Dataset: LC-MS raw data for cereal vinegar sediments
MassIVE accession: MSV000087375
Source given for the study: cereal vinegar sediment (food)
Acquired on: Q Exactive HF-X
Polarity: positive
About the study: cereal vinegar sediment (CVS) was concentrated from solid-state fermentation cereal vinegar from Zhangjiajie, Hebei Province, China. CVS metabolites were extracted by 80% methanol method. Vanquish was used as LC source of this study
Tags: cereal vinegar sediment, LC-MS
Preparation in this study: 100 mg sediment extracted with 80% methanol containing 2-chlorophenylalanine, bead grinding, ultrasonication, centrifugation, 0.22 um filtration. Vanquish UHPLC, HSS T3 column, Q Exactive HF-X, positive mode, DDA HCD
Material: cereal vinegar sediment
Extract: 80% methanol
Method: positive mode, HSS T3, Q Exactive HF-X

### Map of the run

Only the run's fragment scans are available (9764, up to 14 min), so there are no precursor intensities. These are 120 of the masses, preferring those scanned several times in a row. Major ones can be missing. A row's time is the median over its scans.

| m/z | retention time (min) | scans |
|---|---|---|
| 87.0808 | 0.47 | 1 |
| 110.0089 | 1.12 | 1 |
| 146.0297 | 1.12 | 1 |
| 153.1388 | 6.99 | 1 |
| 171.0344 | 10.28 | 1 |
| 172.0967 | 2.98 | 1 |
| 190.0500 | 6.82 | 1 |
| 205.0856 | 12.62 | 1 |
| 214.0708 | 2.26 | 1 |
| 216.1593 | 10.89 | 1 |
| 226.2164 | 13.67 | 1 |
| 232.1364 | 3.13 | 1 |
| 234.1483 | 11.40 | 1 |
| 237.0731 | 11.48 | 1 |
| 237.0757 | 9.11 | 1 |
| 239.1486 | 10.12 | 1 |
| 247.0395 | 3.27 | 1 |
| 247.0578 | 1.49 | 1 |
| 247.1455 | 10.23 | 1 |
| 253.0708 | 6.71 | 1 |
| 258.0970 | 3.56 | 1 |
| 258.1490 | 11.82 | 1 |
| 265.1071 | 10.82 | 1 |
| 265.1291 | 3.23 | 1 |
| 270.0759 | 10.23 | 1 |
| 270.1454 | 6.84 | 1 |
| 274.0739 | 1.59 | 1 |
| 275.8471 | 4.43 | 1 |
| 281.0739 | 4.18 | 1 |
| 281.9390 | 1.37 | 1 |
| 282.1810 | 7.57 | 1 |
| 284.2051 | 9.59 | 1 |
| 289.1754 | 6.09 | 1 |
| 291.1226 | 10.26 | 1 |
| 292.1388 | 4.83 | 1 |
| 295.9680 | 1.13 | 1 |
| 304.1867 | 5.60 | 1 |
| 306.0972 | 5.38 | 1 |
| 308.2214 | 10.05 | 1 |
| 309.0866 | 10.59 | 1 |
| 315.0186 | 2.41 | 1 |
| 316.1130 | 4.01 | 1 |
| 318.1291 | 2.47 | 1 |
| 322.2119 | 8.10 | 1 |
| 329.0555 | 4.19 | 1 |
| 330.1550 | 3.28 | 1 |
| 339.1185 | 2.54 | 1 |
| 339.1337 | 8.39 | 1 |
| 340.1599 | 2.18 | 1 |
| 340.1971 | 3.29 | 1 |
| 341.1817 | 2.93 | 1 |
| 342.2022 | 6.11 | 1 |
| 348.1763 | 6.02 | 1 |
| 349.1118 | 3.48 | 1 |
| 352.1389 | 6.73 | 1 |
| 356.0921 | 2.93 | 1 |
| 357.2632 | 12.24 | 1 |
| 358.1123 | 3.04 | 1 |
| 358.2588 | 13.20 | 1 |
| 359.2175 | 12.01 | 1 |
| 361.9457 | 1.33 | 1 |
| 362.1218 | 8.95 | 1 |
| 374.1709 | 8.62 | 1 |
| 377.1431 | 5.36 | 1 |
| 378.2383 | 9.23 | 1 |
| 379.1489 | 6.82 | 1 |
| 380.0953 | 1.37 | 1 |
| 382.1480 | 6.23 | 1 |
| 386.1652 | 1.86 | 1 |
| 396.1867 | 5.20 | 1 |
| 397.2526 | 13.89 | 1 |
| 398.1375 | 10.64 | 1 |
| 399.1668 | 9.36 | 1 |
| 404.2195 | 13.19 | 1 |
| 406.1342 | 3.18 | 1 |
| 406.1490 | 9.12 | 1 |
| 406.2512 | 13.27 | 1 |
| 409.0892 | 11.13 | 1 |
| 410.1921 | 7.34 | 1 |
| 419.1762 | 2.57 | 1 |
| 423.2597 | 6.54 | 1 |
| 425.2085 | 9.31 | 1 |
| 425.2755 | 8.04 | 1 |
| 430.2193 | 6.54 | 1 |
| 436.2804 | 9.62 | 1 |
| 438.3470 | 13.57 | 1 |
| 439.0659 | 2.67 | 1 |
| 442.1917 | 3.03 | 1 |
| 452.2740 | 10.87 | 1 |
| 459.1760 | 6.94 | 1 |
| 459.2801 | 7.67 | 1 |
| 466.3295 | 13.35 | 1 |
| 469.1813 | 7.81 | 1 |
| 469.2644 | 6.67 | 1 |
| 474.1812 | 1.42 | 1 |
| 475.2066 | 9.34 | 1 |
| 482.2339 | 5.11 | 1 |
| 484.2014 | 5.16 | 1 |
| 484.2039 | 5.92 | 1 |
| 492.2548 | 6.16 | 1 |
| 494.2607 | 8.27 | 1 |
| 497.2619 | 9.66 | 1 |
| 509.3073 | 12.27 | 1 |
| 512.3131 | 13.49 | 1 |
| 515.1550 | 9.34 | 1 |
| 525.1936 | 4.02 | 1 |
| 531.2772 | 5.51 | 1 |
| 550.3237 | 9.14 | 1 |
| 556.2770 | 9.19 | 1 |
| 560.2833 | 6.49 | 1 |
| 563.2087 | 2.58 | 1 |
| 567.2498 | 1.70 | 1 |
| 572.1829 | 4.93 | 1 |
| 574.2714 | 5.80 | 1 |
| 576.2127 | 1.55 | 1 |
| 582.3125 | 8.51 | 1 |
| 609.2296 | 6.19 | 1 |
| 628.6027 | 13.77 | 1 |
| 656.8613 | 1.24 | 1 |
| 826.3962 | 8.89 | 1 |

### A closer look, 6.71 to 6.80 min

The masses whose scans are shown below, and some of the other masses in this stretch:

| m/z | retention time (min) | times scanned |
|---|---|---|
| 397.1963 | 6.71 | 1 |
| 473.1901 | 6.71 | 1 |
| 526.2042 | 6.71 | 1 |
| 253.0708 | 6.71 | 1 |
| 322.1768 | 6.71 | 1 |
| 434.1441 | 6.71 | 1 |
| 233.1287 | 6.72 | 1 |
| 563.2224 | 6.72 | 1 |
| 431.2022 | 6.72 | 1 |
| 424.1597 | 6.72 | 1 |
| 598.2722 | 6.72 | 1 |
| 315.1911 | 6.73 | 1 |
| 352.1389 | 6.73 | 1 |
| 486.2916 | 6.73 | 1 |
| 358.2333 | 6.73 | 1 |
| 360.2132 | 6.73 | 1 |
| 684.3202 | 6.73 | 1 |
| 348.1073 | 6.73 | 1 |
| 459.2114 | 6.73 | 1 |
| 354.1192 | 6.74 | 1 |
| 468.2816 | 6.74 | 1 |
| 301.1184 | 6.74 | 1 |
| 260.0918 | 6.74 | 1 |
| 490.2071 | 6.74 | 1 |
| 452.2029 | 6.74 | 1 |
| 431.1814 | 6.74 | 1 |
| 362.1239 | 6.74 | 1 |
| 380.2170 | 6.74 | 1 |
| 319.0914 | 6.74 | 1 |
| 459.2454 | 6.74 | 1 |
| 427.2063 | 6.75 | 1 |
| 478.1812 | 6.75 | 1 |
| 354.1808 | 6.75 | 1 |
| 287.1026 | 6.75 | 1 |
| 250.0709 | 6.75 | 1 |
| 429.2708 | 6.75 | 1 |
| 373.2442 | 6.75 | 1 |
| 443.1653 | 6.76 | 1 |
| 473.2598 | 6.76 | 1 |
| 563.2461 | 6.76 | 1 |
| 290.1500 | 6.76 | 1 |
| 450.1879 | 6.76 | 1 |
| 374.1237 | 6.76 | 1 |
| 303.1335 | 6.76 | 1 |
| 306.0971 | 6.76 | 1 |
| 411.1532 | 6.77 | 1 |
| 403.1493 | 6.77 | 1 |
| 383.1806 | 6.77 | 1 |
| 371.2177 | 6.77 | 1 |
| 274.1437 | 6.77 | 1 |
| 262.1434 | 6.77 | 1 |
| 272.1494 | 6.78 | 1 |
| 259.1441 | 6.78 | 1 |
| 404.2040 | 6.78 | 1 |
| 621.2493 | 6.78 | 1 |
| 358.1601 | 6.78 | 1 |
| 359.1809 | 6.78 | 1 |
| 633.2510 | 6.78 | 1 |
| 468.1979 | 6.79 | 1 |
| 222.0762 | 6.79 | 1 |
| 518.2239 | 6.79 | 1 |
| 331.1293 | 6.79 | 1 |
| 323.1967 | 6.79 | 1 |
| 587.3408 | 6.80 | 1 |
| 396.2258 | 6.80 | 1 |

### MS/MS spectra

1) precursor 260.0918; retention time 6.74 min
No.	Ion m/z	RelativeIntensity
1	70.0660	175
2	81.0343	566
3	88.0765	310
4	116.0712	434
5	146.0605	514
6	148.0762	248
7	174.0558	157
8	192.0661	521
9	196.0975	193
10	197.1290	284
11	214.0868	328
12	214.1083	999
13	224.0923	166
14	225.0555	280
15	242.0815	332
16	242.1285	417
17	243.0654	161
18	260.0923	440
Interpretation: Likely formula C14H13NO4 ([M+H]+, ion C14H14NO4+).
Fragment ions: 70.0660: C4H8N+; 81.0343: C5H5O+; 146.0605: C9H8NO+; 148.0762: C9H10NO+; 174.0558: C10H8NO2+ (C4H6O2 lost); 192.0661: C10H10NO3+ (C4H4O lost); 214.0868: C13H12NO2+ (CH2O2 lost); 225.0555: C14H9O3+ (H2O + NH3 lost); 242.0815: C14H12NO3+ (H2O lost); 243.0654: C14H11O4+ (NH3 lost); 260.0923: C14H14NO4+ precursor

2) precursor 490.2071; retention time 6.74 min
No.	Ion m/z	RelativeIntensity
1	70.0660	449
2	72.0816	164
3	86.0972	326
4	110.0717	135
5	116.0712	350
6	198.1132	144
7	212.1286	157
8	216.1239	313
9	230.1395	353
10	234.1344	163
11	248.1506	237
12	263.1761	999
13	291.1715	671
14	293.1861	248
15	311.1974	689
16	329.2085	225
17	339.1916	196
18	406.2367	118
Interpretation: Fragments with one fitting formula: 116.0712 C5H10NO2+, 110.0717 C5H8N3+, 86.0972 C5H12N+, 72.0816 C4H10N+, 70.0660 C4H8N+.

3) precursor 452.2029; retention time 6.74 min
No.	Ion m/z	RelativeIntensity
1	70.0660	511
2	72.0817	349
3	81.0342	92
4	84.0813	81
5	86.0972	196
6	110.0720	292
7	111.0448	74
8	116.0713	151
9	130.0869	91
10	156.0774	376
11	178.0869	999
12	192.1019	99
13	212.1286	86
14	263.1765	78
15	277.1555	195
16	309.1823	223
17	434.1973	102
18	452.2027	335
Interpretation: Tentative formulas, best first: C21H30N3O8+, score 0.22. Fragments with one fitting formula: 156.0774 C6H10N3O2+, 130.0869 C6H12NO2+, 116.0713 C5H10NO2+, 111.0448 C6H7O2+, 110.0720 C5H8N3+, 86.0972 C5H12N+, 84.0813 C5H10N+, 81.0342 C5H5O+, 72.0817 C4H10N+, 70.0660 C4H8N+.

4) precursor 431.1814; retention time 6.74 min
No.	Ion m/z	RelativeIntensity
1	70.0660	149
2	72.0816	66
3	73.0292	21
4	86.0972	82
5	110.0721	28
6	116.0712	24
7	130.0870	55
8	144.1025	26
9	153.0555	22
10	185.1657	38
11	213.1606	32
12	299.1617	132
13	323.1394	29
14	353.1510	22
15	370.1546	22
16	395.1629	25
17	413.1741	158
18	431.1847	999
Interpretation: Tentative composition C22H27N2O7+.
Fragment ions: 70.0660: C4H8N+; 72.0816: C4H10N+; 73.0292: C3H5O2+; 86.0972: C5H12N+; 116.0712: C5H10NO2+; 130.0870: C6H12NO2+; 144.1025: C7H14NO2+; 153.0555: C8H9O3+; 185.1657: C10H21N2O+; 213.1606: C11H21N2O2+; 299.1617: C14H23N2O5+; 323.1394: C19H19N2O3+; 353.1510: C20H21N2O4+ (C2H6O3 lost); 370.1546: C20H22N2O5+•; 395.1629: C22H23N2O5+ (2 H2O lost); 413.1741: C22H25N2O6+ (H2O lost); 431.1847: C22H27N2O7+ precursor

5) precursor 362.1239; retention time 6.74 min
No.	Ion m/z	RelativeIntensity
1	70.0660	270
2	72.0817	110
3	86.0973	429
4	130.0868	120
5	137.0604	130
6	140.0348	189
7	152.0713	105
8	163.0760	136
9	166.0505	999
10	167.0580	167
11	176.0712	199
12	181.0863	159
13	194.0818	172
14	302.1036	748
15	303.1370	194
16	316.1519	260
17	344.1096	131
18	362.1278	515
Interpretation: Tentative formulas, best first: C18H20NO7+, score 0.83; C16H22ClN3NaO3+, score 0.09. The first would be C18H19NO7 as [M+H]+. Under C18H20NO7+: fragments: 302.1036 C16H16NO5+, 194.0818 C10H12NO3+, 181.0863 C10H13O3+, 176.0712 C10H10NO2+, 166.0505 C8H8NO3+, 163.0760 C10H11O2+, 152.0713 C8H10NO2+, 140.0348 C6H6NO3+, 137.0604 C8H9O2+, 130.0868 C6H12NO2+, 86.0973 C5H12N+, 72.0817 C4H10N+, 70.0660 C4H8N+. Mass differences fit C2H4O2 to 302.1036.

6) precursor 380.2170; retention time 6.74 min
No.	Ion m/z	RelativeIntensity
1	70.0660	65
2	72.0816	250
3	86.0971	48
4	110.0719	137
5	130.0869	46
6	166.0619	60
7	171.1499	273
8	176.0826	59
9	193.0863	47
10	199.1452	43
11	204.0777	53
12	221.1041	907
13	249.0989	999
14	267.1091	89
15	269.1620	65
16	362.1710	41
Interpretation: Fragments with one fitting formula: 171.1499 C9H19N2O+, 110.0719 C5H8N3+, 72.0816 C4H10N+, 70.0660 C4H8N+.

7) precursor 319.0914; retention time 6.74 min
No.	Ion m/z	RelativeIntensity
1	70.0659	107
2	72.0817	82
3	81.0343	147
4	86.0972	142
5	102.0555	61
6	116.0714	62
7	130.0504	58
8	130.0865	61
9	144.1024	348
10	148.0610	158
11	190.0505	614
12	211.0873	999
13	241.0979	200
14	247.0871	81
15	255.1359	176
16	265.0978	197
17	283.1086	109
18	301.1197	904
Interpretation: Mass differences fit C5H7NO3 to 190.0505. Fragments with one fitting formula: 148.0610 C5H10NO4+, 144.1024 C7H14NO2+, 130.0865 C6H12NO2+, 130.0504 C5H8NO3+, 116.0714 C5H10NO2+, 102.0555 C4H8NO2+, 86.0972 C5H12N+, 81.0343 C5H5O+, 72.0817 C4H10N+, 70.0659 C4H8N+.

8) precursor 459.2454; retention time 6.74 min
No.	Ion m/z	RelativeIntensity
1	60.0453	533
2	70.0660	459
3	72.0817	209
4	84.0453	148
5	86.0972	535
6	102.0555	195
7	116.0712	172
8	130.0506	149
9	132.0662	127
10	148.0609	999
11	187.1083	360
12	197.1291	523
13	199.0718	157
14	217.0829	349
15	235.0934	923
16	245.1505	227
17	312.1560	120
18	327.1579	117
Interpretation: Fragments with one fitting formula: 132.0662 C5H10NO3+, 130.0506 C5H8NO3+, 116.0712 C5H10NO2+, 102.0555 C4H8NO2+, 86.0972 C5H12N+, 84.0453 C4H6NO+, 72.0817 C4H10N+, 70.0660 C4H8N+, 60.0453 C2H6NO+.

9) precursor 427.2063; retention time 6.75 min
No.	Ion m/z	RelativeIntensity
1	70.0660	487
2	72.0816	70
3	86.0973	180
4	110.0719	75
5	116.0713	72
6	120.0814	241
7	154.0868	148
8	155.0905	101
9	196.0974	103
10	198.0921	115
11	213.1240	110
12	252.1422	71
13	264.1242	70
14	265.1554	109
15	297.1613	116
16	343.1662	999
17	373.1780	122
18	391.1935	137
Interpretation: Mass differences fit C6H10O5 to 265.1554. Fragments with one fitting formula: 154.0868 C8H12NO2+, 120.0814 C8H10N+, 116.0713 C5H10NO2+, 110.0719 C5H8N3+, 86.0973 C5H12N+, 72.0816 C4H10N+, 70.0660 C4H8N+.

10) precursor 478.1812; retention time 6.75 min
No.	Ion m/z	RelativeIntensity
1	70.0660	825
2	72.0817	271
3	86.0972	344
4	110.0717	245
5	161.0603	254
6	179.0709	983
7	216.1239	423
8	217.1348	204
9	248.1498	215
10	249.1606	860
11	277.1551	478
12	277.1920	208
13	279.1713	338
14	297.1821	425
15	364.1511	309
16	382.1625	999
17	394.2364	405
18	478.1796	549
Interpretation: Tentative formulas, best first: C22H28N3O9+, score 0.17. Fragments with one fitting formula: 110.0717 C5H8N3+, 86.0972 C5H12N+, 72.0817 C4H10N+, 70.0660 C4H8N+.

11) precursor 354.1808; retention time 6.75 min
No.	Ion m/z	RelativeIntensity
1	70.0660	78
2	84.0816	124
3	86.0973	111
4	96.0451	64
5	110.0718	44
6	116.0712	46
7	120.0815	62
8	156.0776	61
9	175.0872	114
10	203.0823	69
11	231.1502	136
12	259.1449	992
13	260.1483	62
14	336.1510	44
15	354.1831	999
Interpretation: Tentative composition C20H24N3O3+.
Fragment ions: 70.0660: C4H8N+; 84.0816: C5H10N+; 86.0973: C5H12N+; 96.0451: C5H6NO+; 110.0718: C5H8N3+; 116.0712: C5H10NO2+; 120.0815: C8H10N+; 156.0776: C6H10N3O2+; 175.0872: C10H11N2O+; 203.0823: C11H11N2O2+; 231.1502: C14H19N2O+; 259.1449: C15H19N2O2+ (C5H5NO lost); 354.1831: C20H24N3O3+ precursor

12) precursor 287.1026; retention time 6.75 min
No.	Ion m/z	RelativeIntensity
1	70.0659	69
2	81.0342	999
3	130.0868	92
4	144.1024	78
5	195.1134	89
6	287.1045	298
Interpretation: Tentative composition C15H15N2O4+.
Fragment ions: 70.0659: C4H8N+; 81.0342: C5H5O+; 287.1045: C15H15N2O4+ precursor

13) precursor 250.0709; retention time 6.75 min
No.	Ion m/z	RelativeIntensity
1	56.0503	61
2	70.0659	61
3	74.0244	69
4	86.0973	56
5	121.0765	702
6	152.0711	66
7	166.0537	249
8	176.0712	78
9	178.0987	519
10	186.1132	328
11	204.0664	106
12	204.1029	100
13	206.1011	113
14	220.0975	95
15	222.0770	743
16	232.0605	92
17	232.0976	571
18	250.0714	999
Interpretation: Tentative composition C12H12NO5+. This ion alone may not settle the call.

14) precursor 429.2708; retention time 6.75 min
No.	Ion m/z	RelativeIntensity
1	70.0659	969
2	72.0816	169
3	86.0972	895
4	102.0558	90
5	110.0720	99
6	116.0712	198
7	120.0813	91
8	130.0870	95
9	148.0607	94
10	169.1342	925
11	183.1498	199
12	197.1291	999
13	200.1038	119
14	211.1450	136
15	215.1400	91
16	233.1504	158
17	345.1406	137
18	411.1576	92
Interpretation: Ion formula C20H37N4O6+; adduct and structure open. Class: Polypeptides.
Fragment ions: 70.0659: C4H8N+; 72.0816: C4H10N+; 86.0972: C5H12N+; 102.0558: C4H8NO2+; 110.0720: C5H8N3+; 116.0712: C5H10NO2+; 120.0813: C8H10N+; 130.0870: C6H12NO2+; 148.0607: C5H10NO4+; 169.1342: C9H17N2O+; 183.1498: C10H19N2O+; 197.1291: C10H17N2O2+; 200.1038: C8H14N3O3+; 211.1450: C11H19N2O2+; 215.1400: C10H19N2O3+; 233.1504: C10H21N2O4+

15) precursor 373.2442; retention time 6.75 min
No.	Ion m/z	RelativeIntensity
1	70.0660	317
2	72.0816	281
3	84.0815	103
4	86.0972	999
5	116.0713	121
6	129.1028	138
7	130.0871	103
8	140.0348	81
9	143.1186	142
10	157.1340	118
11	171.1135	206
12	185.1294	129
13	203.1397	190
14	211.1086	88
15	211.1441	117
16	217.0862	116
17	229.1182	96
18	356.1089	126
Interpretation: Tentative composition C17H33N4O5+.
Fragment ions: 70.0660: C4H8N+; 72.0816: C4H10N+; 84.0815: C5H10N+; 86.0972: C5H12N+; 116.0713: C5H10NO2+; 129.1028: C6H13N2O+; 130.0871: C6H12NO2+; 140.0348: C6H6NO3+; 143.1186: C7H15N2O+; 157.1340: C8H17N2O+; 171.1135: C8H15N2O2+; 185.1294: C9H17N2O2+; 203.1397: C9H19N2O3+; 211.1086: C10H15N2O3+; 211.1441: C11H19N2O2+

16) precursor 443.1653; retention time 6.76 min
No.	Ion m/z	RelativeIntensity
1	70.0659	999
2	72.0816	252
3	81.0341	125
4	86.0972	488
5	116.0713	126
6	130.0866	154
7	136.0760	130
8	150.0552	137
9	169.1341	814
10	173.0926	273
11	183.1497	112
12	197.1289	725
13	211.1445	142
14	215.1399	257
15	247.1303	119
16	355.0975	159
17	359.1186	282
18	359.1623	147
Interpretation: Tentative formulas, best first: C19H27N2O10+, score 0.71. The first would be C19H26N2O10 as [M+H]+. Under C19H27N2O10+: assigned product ions: 247.1303 C10H19N2O5+, 215.1399 C10H19N2O3+, 211.1445 C11H19N2O2+, 197.1289 C10H17N2O2+, 183.1497 C10H19N2O+, 173.0926 C7H13N2O3+, 169.1341 C9H17N2O+, 150.0552 C8H8NO2+, 136.0760 C8H10NO+, 130.0866 C6H12NO2+, 116.0713 C5H10NO2+, 86.0972 C5H12N+, 81.0341 C5H5O+, 72.0816 C4H10N+, 70.0659 C4H8N+.

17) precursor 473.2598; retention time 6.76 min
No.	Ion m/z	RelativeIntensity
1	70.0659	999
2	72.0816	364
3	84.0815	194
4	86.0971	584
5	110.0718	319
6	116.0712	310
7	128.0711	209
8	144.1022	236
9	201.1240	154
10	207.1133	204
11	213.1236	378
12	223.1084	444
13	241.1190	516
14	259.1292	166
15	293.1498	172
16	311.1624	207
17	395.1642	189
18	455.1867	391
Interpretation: Tentative composition C21H37N4O8+.
Fragment ions: 70.0659: C4H8N+; 72.0816: C4H10N+; 84.0815: C5H10N+; 86.0971: C5H12N+; 110.0718: C5H8N3+; 116.0712: C5H10NO2+; 128.0711: C6H10NO2+; 144.1022: C7H14NO2+; 201.1240: C9H17N2O3+; 207.1133: C11H15N2O2+; 213.1236: C10H17N2O3+; 223.1084: C11H15N2O3+; 241.1190: C11H17N2O4+; 259.1292: C11H19N2O5+; 311.1624: C15H23N2O5+

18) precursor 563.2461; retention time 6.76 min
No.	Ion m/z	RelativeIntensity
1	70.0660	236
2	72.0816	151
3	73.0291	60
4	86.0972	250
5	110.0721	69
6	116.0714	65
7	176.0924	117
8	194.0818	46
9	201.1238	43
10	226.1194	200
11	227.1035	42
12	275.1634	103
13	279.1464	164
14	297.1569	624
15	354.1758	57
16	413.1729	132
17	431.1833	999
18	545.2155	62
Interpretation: Tentative formulas, best first: C25H35N6O9+, score 0.09. Fragments with one fitting formula: 116.0714 C5H10NO2+, 110.0721 C5H8N3+, 86.0972 C5H12N+, 73.0291 C3H5O2+, 72.0816 C4H10N+, 70.0660 C4H8N+.

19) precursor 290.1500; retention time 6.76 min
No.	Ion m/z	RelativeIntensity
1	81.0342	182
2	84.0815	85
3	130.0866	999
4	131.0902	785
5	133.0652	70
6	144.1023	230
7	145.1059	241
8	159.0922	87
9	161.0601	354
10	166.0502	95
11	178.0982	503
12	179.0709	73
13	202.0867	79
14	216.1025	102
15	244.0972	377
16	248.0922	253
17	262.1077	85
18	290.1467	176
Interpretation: Tentative composition C15H20N3O3+.
Fragment ions: 81.0342: C5H5O+; 84.0815: C5H10N+; 130.0866: C6H12NO2+; 133.0652: C9H9O+; 144.1023: C7H14NO2+; 159.0922: C10H11N2+; 161.0601: C10H9O2+; 166.0502: C8H8NO3+; 178.0982: C9H12N3O+; 179.0709: C10H11O3+; 202.0867: C12H12NO2+ (C3H8N2O lost); 216.1025: C13H14NO2+ (C2H6N2O lost); 244.0972: C14H14NO3+ (CH6N2 lost)

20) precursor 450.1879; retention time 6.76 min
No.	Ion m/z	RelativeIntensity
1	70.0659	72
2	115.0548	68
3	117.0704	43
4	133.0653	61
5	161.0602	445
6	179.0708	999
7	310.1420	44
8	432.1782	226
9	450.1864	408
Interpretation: Tentative composition C21H28N3O8+. A better scan would help confirm this.
Fragment ions: 70.0659: C4H8N+; 115.0548: C9H7+; 117.0704: C9H9+; 133.0653: C9H9O+; 161.0602: C10H9O2+; 179.0708: C10H11O3+; 310.1420: C14H20N3O5+; 432.1782: C21H26N3O7+ (H2O lost); 450.1864: C21H28N3O8+ precursor

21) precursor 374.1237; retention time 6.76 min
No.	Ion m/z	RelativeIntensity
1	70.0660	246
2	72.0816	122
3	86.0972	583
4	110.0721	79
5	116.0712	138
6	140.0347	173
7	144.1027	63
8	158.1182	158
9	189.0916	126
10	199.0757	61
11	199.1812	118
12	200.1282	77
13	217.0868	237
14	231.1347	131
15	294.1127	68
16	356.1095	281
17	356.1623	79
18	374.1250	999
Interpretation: Fragments with one fitting formula: 158.1182 C8H16NO2+, 144.1027 C7H14NO2+, 140.0347 C6H6NO3+, 116.0712 C5H10NO2+, 110.0721 C5H8N3+, 86.0972 C5H12N+, 72.0816 C4H10N+, 70.0660 C4H8N+.

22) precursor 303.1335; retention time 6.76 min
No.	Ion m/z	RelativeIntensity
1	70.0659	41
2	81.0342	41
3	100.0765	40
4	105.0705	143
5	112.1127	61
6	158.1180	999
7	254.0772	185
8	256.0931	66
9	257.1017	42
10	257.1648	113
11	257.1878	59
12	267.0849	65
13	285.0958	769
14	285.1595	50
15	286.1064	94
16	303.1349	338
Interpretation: Tentative composition C16H19N2O4+. A better scan would help confirm this.

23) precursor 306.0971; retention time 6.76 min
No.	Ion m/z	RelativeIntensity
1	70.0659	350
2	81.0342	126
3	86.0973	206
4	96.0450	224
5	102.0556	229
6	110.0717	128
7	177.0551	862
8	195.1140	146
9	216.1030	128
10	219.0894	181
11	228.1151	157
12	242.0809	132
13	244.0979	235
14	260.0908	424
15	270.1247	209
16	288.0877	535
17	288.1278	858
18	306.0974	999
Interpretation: Tentative composition C15H16NO6+.
Fragment ions: 70.0659: C4H8N+; 81.0342: C5H5O+; 96.0450: C5H6NO+; 102.0556: C4H8NO2+; 177.0551: C10H9O3+; 216.1030: C13H14NO2+ (C2H2O4 lost); 219.0894: C12H13NO3+•; 244.0979: C14H14NO3+ (CH2O3 lost); 288.0877: C15H14NO5+ (H2O lost); 306.0974: C15H16NO6+ precursor

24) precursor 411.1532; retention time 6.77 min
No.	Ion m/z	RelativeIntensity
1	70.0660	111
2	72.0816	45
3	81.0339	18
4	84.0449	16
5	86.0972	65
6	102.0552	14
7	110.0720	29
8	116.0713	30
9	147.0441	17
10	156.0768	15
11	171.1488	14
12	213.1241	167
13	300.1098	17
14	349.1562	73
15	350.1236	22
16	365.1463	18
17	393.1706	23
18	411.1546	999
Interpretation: Fragments with one fitting formula: 116.0713 C5H10NO2+, 110.0720 C5H8N3+, 102.0552 C4H8NO2+, 86.0972 C5H12N+, 84.0449 C4H6NO+, 81.0339 C5H5O+, 72.0816 C4H10N+, 70.0660 C4H8N+.

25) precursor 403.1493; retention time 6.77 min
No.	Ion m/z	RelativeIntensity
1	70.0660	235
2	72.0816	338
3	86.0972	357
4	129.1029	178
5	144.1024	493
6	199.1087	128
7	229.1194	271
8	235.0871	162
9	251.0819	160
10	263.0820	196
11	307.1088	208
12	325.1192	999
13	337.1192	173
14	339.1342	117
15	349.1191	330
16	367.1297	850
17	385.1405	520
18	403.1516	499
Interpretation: Likely formula C20H22N2O7 ([M+H]+, ion C20H23N2O7+).
Fragment ions: 70.0660: C4H8N+; 72.0816: C4H10N+; 86.0972: C5H12N+; 129.1029: C6H13N2O+; 144.1024: C7H14NO2+; 199.1087: C9H15N2O3+; 229.1194: C10H17N2O4+; 235.0871: C15H11N2O+; 251.0819: C15H11N2O2+; 307.1088: C18H15N2O3+; 325.1192: C18H17N2O4+ (C2H6O3 lost); 337.1192: C19H17N2O4+; 349.1191: C20H17N2O4+ (3 H2O lost); 367.1297: C20H19N2O5+ (2 H2O lost); 385.1405: C20H21N2O6+ (H2O lost); 403.1516: C20H23N2O7+ precursor

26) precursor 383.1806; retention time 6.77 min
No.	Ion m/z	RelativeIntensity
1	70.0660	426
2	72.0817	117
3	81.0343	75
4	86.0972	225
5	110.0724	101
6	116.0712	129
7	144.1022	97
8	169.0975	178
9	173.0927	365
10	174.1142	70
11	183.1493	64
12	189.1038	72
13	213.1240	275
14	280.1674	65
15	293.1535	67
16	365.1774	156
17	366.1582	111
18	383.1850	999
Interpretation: Fragments with one fitting formula: 173.0927 C7H13N2O3+, 169.0975 C8H13N2O2+, 144.1022 C7H14NO2+, 116.0712 C5H10NO2+, 86.0972 C5H12N+, 81.0343 C5H5O+, 72.0817 C4H10N+, 70.0660 C4H8N+.

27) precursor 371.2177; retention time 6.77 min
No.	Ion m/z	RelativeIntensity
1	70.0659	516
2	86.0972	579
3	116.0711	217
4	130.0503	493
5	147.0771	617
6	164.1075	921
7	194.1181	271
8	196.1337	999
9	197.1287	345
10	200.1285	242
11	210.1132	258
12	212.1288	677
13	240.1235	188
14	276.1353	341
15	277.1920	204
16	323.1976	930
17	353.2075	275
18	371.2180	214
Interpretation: Ion formula C18H31N2O6+; adduct and structure open.
Fragment ions: 70.0659: C4H8N+; 86.0972: C5H12N+; 116.0711: C5H10NO2+; 130.0503: C5H8NO3+; 147.0771: C5H11N2O3+; 164.1075: C10H14NO+; 194.1181: C11H16NO2+; 196.1337: C11H18NO2+; 197.1287: C10H17N2O2+; 200.1285: C10H18NO3+; 210.1132: C11H16NO3+; 212.1288: C11H18NO3+; 240.1235: C12H18NO4+; 277.1920: C16H25N2O2+ (C2H6O4 lost); 323.1976: C17H27N2O4+ (CH4O2 lost); 353.2075: C18H29N2O5+ (H2O lost); 371.2180: C18H31N2O6+ precursor

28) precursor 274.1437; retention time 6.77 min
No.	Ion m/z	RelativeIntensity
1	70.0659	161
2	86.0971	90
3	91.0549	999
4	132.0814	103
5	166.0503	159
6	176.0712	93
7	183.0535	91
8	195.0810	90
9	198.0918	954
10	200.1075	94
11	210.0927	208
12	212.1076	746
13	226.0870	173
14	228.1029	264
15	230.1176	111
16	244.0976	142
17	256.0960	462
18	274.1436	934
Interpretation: Likely formula C16H19NO3 ([M+H]+, ion C16H20NO3+).
Fragment ions: 70.0659: C4H8N+; 86.0971: C5H12N+; 91.0549: C7H7+; 132.0814: C9H10N+; 166.0503: C8H8NO3+; 176.0712: C10H10NO2+ (C6H10O lost); 195.0810: C14H11O+; 198.0918: C13H12NO+ (C3H8O2 lost); 200.1075: C13H14NO+ (C3H6O2 lost); 210.0927: C14H12NO+; 212.1076: C14H14NO+ (C2H6O2 lost); 226.0870: C14H12NO2+; 228.1029: C14H14NO2+ (C2H6O lost); 244.0976: C14H14NO3+ (C2H6 lost); 274.1436: C16H20NO3+ precursor

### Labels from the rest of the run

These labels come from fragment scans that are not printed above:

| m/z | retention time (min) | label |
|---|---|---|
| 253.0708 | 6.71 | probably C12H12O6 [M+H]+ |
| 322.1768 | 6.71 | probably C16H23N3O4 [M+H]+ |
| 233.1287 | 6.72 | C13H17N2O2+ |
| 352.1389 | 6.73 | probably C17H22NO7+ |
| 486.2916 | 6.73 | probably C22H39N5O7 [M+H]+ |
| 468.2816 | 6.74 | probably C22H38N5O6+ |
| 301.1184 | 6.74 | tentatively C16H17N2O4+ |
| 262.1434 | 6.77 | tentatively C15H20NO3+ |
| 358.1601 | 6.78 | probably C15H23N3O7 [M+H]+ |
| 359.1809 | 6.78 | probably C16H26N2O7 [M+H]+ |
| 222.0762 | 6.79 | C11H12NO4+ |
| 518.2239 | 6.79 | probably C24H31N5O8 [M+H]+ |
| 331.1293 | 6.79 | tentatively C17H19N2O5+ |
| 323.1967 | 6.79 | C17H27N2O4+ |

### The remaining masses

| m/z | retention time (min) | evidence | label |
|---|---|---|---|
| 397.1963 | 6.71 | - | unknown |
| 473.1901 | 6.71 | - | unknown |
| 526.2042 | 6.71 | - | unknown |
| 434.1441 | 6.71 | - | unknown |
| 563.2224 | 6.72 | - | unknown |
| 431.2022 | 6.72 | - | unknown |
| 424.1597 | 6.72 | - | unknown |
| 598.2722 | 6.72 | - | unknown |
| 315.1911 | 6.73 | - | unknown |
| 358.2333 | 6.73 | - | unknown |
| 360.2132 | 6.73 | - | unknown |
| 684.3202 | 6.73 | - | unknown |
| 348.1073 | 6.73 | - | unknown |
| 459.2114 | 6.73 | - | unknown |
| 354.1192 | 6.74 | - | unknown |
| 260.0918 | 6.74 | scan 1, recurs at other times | probably C14H13NO4 [M+H]+ (perhaps background, or a peak's tail) |
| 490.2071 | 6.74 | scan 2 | unknown |
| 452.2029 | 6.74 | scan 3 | unknown |
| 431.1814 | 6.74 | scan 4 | tentatively C22H27N2O7+ |
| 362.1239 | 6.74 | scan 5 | unknown |
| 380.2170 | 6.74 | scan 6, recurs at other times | unknown (perhaps background, or a peak's tail) |
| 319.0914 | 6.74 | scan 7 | unknown |
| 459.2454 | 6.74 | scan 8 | unknown |
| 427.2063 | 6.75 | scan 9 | unknown |
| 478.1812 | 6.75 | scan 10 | unknown |
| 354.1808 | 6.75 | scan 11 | tentatively C20H24N3O3+ |
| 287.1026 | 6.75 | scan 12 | tentatively C15H15N2O4+ |
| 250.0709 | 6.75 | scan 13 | tentatively C12H12NO5+ |
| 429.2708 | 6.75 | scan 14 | C20H37N4O6+ |
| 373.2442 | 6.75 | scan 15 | tentatively C17H33N4O5+ |
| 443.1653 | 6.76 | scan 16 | unknown |
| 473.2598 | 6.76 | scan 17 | tentatively C21H37N4O8+ |
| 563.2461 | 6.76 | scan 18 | unknown |
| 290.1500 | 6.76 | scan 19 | tentatively C15H20N3O3+ |
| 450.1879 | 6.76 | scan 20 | tentatively C21H28N3O8+ |
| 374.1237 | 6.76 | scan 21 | unknown |
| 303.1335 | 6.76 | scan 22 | tentatively C16H19N2O4+ |
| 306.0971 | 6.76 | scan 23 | tentatively C15H16NO6+ |
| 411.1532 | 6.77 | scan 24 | unknown |
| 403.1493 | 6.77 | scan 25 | probably C20H22N2O7 [M+H]+ |
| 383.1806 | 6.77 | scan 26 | unknown |
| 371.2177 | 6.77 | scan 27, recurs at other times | C18H31N2O6+ (perhaps background, or a peak's tail) |
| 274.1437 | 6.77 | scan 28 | probably C16H19NO3 [M+H]+ |
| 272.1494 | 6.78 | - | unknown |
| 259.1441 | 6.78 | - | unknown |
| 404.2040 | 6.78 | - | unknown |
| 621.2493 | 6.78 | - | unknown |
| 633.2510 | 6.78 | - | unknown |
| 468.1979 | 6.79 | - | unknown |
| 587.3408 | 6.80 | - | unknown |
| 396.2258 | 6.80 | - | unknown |